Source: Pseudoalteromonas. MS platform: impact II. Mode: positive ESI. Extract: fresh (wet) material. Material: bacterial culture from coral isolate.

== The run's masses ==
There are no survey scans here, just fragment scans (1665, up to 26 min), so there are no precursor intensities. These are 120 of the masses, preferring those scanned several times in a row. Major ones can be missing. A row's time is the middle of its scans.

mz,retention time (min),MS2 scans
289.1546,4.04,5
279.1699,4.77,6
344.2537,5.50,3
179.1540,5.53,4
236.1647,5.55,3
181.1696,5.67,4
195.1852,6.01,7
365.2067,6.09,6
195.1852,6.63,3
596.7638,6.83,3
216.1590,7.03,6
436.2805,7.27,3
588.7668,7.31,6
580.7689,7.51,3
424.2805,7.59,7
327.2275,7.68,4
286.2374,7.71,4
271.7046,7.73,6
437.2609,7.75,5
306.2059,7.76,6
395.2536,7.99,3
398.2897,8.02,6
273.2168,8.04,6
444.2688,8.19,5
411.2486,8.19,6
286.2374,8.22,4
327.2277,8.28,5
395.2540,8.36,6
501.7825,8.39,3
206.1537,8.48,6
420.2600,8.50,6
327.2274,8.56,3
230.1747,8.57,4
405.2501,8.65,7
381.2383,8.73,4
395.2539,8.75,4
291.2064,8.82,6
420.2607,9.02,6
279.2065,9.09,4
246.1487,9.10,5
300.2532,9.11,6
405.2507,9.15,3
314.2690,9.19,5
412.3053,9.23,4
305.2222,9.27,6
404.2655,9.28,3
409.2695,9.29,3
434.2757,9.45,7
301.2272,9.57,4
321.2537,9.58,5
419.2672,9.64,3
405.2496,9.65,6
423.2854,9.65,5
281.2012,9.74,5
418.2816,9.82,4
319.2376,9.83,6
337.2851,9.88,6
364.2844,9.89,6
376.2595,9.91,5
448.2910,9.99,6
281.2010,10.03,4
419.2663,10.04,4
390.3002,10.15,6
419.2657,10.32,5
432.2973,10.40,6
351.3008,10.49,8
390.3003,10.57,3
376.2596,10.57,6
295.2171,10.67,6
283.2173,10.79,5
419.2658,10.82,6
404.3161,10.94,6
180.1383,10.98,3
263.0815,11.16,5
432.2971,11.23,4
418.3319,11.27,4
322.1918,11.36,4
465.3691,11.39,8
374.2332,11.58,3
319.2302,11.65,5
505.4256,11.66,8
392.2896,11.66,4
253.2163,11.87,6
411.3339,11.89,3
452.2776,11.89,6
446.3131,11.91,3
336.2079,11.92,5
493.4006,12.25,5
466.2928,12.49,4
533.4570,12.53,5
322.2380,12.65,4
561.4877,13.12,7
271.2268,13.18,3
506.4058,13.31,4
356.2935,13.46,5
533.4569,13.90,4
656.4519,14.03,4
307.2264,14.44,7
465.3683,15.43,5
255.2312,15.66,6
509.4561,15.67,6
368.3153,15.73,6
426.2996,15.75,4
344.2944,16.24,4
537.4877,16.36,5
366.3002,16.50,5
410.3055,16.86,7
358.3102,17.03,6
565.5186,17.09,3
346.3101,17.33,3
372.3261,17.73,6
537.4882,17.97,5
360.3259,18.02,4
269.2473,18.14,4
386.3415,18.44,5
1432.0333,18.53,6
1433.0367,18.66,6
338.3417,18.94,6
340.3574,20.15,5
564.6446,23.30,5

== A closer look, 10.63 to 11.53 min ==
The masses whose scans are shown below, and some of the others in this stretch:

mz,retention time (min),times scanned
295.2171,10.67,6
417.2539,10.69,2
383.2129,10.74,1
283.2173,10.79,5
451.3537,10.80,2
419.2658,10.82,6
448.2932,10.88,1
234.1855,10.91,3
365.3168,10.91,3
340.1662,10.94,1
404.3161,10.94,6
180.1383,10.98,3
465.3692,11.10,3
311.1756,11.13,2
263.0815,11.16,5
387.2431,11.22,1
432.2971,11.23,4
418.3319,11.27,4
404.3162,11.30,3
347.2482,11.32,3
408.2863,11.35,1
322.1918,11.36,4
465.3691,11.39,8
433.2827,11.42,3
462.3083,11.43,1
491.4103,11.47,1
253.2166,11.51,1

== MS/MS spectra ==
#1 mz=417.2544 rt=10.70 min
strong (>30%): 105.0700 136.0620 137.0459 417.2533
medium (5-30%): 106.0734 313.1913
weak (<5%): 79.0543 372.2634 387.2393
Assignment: Fragments with one fitting formula: 137.0459 C5H5N4O+, 136.0620 C5H6N5+, 105.0700 C8H9+.

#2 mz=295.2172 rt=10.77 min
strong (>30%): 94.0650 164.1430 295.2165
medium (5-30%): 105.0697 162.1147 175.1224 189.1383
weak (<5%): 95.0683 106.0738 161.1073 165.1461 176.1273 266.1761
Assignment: Composition C20H27N2+; not identified further.
Fragment ions: 94.0650 C6H8N+ | 105.0697 C8H9+ | 161.1073 C10H13N2+ | 162.1147 C10H14N2+• | 164.1430 C11H18N+ | 175.1224 C11H15N2+ | 189.1383 C12H17N2+ | 295.2165 C20H27N2+ precursor

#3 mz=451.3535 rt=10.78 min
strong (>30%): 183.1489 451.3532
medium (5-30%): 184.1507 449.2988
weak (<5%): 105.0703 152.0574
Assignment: Candidate ion formulas, none certain: C26H47N2O4+, score 0.28.

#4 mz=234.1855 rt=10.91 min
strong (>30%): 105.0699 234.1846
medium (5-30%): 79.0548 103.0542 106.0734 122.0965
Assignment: Ion C15H24NO+, likely [M+H]+ of C15H23NO; structure open. Likely class: Fatty Acyls.
Ranked candidates for C15H23NO [M+H]+: N-(2-phenylethyl)heptanamide, CCCCCCC(=O)NCCc1ccccc1 (in silico), p=0.11 | something else, p=0.89
Fragment ions: 79.0548 C6H7+ | 103.0542 C8H7+ | 105.0699 C8H9+ | 122.0965 C8H12N+ | 234.1846 C15H24NO+ precursor

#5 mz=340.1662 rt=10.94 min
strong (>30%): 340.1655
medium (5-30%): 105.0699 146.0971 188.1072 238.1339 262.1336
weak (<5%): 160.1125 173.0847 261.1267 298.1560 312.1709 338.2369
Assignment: Candidate ion formulas, none certain: C19H22N3O3+, score 0.13. Neutral losses: CO to 312.1709, C2H2O to 298.1560. Fragments with one fitting formula: 160.1125 C11H14N+, 105.0699 C8H9+.

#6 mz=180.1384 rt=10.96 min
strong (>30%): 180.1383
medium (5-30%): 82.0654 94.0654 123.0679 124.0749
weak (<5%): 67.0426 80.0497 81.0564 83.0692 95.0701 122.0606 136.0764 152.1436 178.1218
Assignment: Composition C11H18NO+; not identified further.
Fragment ions: 80.0497 C5H6N+ | 82.0654 C5H8N+ loss of C6H10O | 94.0654 C6H8N+ loss of C5H10O | 122.0606 C7H8NO+ loss of C4H10 | 123.0679 C7H9NO+• | 124.0749 C7H10NO+ loss of C4H8 | 136.0764 C8H10NO+ loss of C3H8 | 152.1436 C10H18N+ loss of CO | 180.1383 C11H18NO+ precursor

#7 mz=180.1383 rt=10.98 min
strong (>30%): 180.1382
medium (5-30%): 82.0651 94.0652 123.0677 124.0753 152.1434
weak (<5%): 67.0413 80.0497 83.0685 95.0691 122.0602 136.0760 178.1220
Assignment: Composition C11H18NO+; not identified further.
Fragment ions: 80.0497 C5H6N+ | 82.0651 C5H8N+ loss of C6H10O | 94.0652 C6H8N+ loss of C5H10O | 122.0602 C7H8NO+ loss of C4H10 | 123.0677 C7H9NO+• | 124.0753 C7H10NO+ loss of C4H8 | 136.0760 C8H10NO+ loss of C3H8 | 152.1434 C10H18N+ loss of CO | 180.1382 C11H18NO+ precursor

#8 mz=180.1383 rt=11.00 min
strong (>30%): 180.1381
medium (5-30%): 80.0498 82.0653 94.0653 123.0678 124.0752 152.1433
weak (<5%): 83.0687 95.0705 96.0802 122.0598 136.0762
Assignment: Composition C11H18NO+; not identified further.
Fragment ions: 80.0498 C5H6N+ | 82.0653 C5H8N+ loss of C6H10O | 94.0653 C6H8N+ loss of C5H10O | 96.0802 C6H10N+ loss of C5H8O | 122.0598 C7H8NO+ loss of C4H10 | 123.0678 C7H9NO+• | 124.0752 C7H10NO+ loss of C4H8 | 136.0762 C8H10NO+ loss of C3H8 | 152.1433 C10H18N+ loss of CO | 180.1381 C11H18NO+ precursor

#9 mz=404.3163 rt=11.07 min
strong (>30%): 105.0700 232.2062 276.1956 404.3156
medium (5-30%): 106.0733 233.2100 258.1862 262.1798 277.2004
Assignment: Ion formula probably C25H42NO3+.
Fragment ions: 105.0700 C8H9+ | 232.2062 C16H26N+ | 262.1798 C16H24NO2+ | 276.1956 C17H26NO2+ | 404.3156 C25H42NO3+ precursor

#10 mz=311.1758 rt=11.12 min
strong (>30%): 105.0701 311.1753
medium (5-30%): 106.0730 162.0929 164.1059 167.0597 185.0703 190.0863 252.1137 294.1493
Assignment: Composition C19H23N2O2+; not identified further.
Ranked candidates for C19H22N2O2 [M+H]+: N,N'-bis(2-phenylethyl)propanediamide, O=C(CC(=O)NCCc1ccccc1)NCCc1ccccc1, p=0.11 | something else, p=0.89
Fragment ions: 105.0701 C8H9+ | 164.1059 C10H14NO+ | 167.0597 C11H7N2+ | 185.0703 C11H9N2O+ | 190.0863 C11H12NO2+ | 252.1137 C17H16O2+• | 294.1493 C19H20NO2+ loss of NH3 | 311.1753 C19H23N2O2+ precursor

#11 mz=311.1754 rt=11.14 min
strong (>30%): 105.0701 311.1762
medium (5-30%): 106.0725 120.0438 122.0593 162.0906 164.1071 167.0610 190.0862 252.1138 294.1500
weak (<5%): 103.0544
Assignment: Composition C19H23N2O2+; not identified further.
Ranked candidates for C19H22N2O2 [M+H]+: N,N'-bis(2-phenylethyl)propanediamide, O=C(CC(=O)NCCc1ccccc1)NCCc1ccccc1, p=0.11 | something else, p=0.89
Fragment ions: 103.0544 C8H7+ | 105.0701 C8H9+ | 120.0438 C7H6NO+ | 122.0593 C7H8NO+ | 162.0906 C10H12NO+ | 164.1071 C10H14NO+ | 167.0610 C11H7N2+ | 190.0862 C11H12NO2+ | 311.1762 C19H23N2O2+ precursor

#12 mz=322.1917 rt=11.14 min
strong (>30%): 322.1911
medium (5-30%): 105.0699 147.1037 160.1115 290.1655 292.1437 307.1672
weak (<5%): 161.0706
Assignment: [M+H]+ of C20H23N3O. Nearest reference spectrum Cycloprodigiosin, COC1=CC(c2ccc[nH]2)=NC1=Cc1[nH]c(C)c2c1C(C)CCC2; the fit is partial, so an isomer is as likely. Compound class: Organoheterocyclic compounds / Pyrroles.
Fragment ions: 147.1037 C10H13N+• | 160.1115 C11H14N+ | 161.0706 C9H9N2O+ | 290.1655 C19H20N3+ loss of CH4O | 292.1437 C18H18N3O+ loss of C2H6 | 307.1672 C19H21N3O+• | 322.1911 C20H24N3O+ precursor

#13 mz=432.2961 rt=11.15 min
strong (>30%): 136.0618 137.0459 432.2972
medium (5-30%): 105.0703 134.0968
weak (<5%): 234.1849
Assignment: Ion C23H38N5O3+, likely [M+H]+ of C23H37N5O3; structure open. Likely class: Imidazopyrimidines.
Ranked candidates for C23H37N5O3 [M+H]+: O=C(O)CCCCCCCCCCCCCCCCC(=O)Nc1ncnc2nc[nH]c12 (in silico), p=0.13 | 9-(6-aminopurin-9-yl)-8-oxooctadecanoic acid, CCCCCCCCCC(C(=O)CCCCCCC(=O)O)n1cnc2c(N)ncnc21, p=0.05 | 10-(6-aminopurin-9-yl)-8-oxooctadecanoic acid, CCCCCCCCC(CC(=O)CCCCCCC(=O)O)n1cnc2c(N)ncnc21, p=0.03 | something else, p=0.79
Fragment ions: 105.0703 C8H9+ | 134.0968 C9H12N+ | 136.0618 C5H6N5+ | 137.0459 C5H5N4O+ | 234.1849 C15H24NO+ | 432.2972 C23H38N5O3+ precursor

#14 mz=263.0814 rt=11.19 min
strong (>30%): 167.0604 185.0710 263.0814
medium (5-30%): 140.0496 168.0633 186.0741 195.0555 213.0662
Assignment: Composition C16H11N2O2+; not identified further.
Fragment ions: 140.0496 C10H6N+ | 167.0604 C11H7N2+ loss of C5H4O2 | 195.0555 C12H7N2O+ loss of C4H4O | 213.0662 C12H9N2O2+ loss of C4H2 | 263.0814 C16H11N2O2+ precursor

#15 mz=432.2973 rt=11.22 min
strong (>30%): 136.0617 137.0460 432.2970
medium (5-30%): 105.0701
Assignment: Ion C23H38N5O3+, likely [M+H]+ of C23H37N5O3; structure open. Likely class: Imidazopyrimidines.
Ranked candidates for C23H37N5O3 [M+H]+: O=C(O)CCCCCCCCCCCCCCCCC(=O)Nc1ncnc2nc[nH]c12 (in silico), p=0.13 | 9-(6-aminopurin-9-yl)-8-oxooctadecanoic acid, CCCCCCCCCC(C(=O)CCCCCCC(=O)O)n1cnc2c(N)ncnc21, p=0.05 | 10-(6-aminopurin-9-yl)-8-oxooctadecanoic acid, CCCCCCCCC(CC(=O)CCCCCCC(=O)O)n1cnc2c(N)ncnc21, p=0.03 | something else, p=0.79
Fragment ions: 105.0701 C8H9+ | 136.0617 C5H6N5+ | 137.0460 C5H5N4O+ | 432.2970 C23H38N5O3+ precursor

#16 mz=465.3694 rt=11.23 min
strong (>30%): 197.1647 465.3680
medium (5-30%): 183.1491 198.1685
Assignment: Candidate ion formulas, none certain: C27H49N2O4+, score 0.38.

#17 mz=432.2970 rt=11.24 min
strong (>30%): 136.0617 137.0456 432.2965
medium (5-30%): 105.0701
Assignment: Ion C23H38N5O3+, likely [M+H]+ of C23H37N5O3; structure open. Likely class: Imidazopyrimidines.
Ranked candidates for C23H37N5O3 [M+H]+: O=C(O)CCCCCCCCCCCCCCCCC(=O)Nc1ncnc2nc[nH]c12 (in silico), p=0.13 | 9-(6-aminopurin-9-yl)-8-oxooctadecanoic acid, CCCCCCCCCC(C(=O)CCCCCCC(=O)O)n1cnc2c(N)ncnc21, p=0.05 | 10-(6-aminopurin-9-yl)-8-oxooctadecanoic acid, CCCCCCCCC(CC(=O)CCCCCCC(=O)O)n1cnc2c(N)ncnc21, p=0.03 | something else, p=0.79
Fragment ions: 105.0701 C8H9+ | 136.0617 C5H6N5+ | 137.0456 C5H5N4O+ | 432.2965 C23H38N5O3+ precursor

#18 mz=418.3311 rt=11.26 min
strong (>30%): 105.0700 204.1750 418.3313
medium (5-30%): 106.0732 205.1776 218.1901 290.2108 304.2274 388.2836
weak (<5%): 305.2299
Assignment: Best formula C26H43NO3 as [M+H]+; not identified further.
Fragment ions: 105.0700 C8H9+ | 204.1750 C14H22N+ | 218.1901 C15H24N+ | 290.2108 C18H28NO2+ | 304.2274 C19H30NO2+ | 388.2836 C24H38NO3+ loss of C2H6 | 418.3313 C26H44NO3+ precursor

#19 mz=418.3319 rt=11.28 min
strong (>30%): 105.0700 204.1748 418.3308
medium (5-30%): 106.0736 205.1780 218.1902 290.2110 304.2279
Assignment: Candidate ion formulas, none certain: C26H44NO3+, score 0.76. The first would be C26H43NO3 as [M+H]+. Assuming C26H44NO3+: fragments: 304.2279 C19H30NO2+, 290.2110 C18H28NO2+, 218.1902 C15H24N+, 204.1748 C14H22N+, 105.0700 C8H9+.

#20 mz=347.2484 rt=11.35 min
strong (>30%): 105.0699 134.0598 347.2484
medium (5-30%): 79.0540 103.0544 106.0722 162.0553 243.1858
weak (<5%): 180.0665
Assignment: Fragments with one fitting formula: 105.0699 C8H9+, 103.0544 C8H7+, 79.0540 C6H7+.

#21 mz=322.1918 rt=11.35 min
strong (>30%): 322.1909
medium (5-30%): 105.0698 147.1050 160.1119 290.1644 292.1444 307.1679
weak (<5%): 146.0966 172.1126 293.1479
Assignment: Composition C20H24N3O+; not identified further. Likely class: Pyrroles.
Fragment ions: 105.0698 C8H9+ | 146.0966 C10H12N+ | 147.1050 C10H13N+• | 160.1119 C11H14N+ | 172.1126 C12H14N+ | 290.1644 C19H20N3+ loss of CH4O | 292.1444 C18H18N3O+ loss of C2H6 | 307.1679 C19H21N3O+• | 322.1909 C20H24N3O+ precursor

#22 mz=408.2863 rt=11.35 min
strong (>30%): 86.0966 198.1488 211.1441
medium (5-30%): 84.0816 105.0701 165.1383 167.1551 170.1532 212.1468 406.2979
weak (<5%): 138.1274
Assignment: Candidate ion formulas, none certain: C22H38N3O4+, score 0.23. Fragments with one fitting formula: 165.1383 C10H17N2+, 105.0701 C8H9+, 86.0966 C5H12N+.

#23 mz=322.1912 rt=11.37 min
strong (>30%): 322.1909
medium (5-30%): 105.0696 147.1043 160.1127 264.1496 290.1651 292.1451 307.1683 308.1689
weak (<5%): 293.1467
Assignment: C20H23N3O, [M+H]+: Cycloprodigiosin or an isomer (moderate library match). COC1=CC(c2ccc[nH]2)=NC1=Cc1[nH]c(C)c2c1C(C)CCC2. Class: Pyrroles.
Fragment ions: 147.1043 C10H13N+• | 160.1127 C11H14N+ | 264.1496 C17H18N3+ loss of C3H6O | 290.1651 C19H20N3+ loss of CH4O | 292.1451 C18H18N3O+ loss of C2H6 | 307.1683 C19H21N3O+• | 322.1909 C20H24N3O+ precursor

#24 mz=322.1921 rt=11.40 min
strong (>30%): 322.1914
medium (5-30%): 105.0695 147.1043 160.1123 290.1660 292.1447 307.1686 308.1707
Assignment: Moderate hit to Cycloprodigiosin, C1(C)CCCc2c(C)[nH]c(C=C3N=C(c4ccc[nH]4)C=C3OC)c21; C20H23N3O as [M+H]+. The formula is firmer than the structure. Belongs to Pyrroles.
Fragment ions: 147.1043 C10H13N+• | 160.1123 C11H14N+ | 290.1660 C19H20N3+ loss of CH4O | 292.1447 C18H18N3O+ loss of C2H6 | 307.1686 C19H21N3O+• | 322.1914 C20H24N3O+ precursor

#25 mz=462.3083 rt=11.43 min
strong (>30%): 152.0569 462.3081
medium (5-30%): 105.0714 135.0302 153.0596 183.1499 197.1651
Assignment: Ion formula probably C24H40N5O4+. A better scan would help confirm this.
Fragment ions: 135.0302 C5H3N4O+ | 152.0569 C5H6N5O+ | 183.1499 C10H19N2O+ | 197.1651 C11H21N2O+ | 462.3081 C24H40N5O4+ precursor

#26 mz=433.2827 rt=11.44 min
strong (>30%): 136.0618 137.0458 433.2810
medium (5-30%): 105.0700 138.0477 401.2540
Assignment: Fragments with one fitting formula: 137.0458 C5H5N4O+, 136.0618 C5H6N5+, 105.0700 C8H9+.

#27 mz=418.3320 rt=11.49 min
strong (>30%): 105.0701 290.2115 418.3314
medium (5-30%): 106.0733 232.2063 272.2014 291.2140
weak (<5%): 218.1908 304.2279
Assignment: Composition C26H44NO3+; not identified further.
Fragment ions: 105.0701 C8H9+ | 218.1908 C15H24N+ | 232.2063 C16H26N+ | 272.2014 C18H26NO+ | 290.2115 C18H28NO2+ | 304.2279 C19H30NO2+ | 418.3314 C26H44NO3+ precursor

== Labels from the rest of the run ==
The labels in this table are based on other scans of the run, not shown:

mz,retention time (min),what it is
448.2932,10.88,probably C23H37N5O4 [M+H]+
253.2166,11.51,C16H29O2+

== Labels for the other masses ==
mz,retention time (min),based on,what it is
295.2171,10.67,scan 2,C20H27N2+
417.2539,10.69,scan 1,no label
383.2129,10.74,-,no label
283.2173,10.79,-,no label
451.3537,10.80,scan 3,no label
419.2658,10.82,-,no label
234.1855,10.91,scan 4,probably C15H23NO [M+H]+
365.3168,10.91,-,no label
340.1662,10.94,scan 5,no label
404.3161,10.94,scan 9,tentatively C25H42NO3+
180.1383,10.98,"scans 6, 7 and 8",C11H18NO+
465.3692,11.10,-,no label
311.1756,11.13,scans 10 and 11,C19H23N2O2+
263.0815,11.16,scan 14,C16H11N2O2+
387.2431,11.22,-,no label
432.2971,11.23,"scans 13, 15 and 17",probably C23H37N5O3 [M+H]+
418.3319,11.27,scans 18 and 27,probably C26H43NO3 [M+H]+
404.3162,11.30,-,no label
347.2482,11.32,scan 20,no label
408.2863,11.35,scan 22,no label
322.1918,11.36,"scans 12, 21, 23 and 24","tentatively Cycloprodigiosin or an isomer, C20H23N3O [M+H]+"
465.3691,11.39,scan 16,no label
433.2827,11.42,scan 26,no label
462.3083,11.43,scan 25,tentatively C24H40N5O4+
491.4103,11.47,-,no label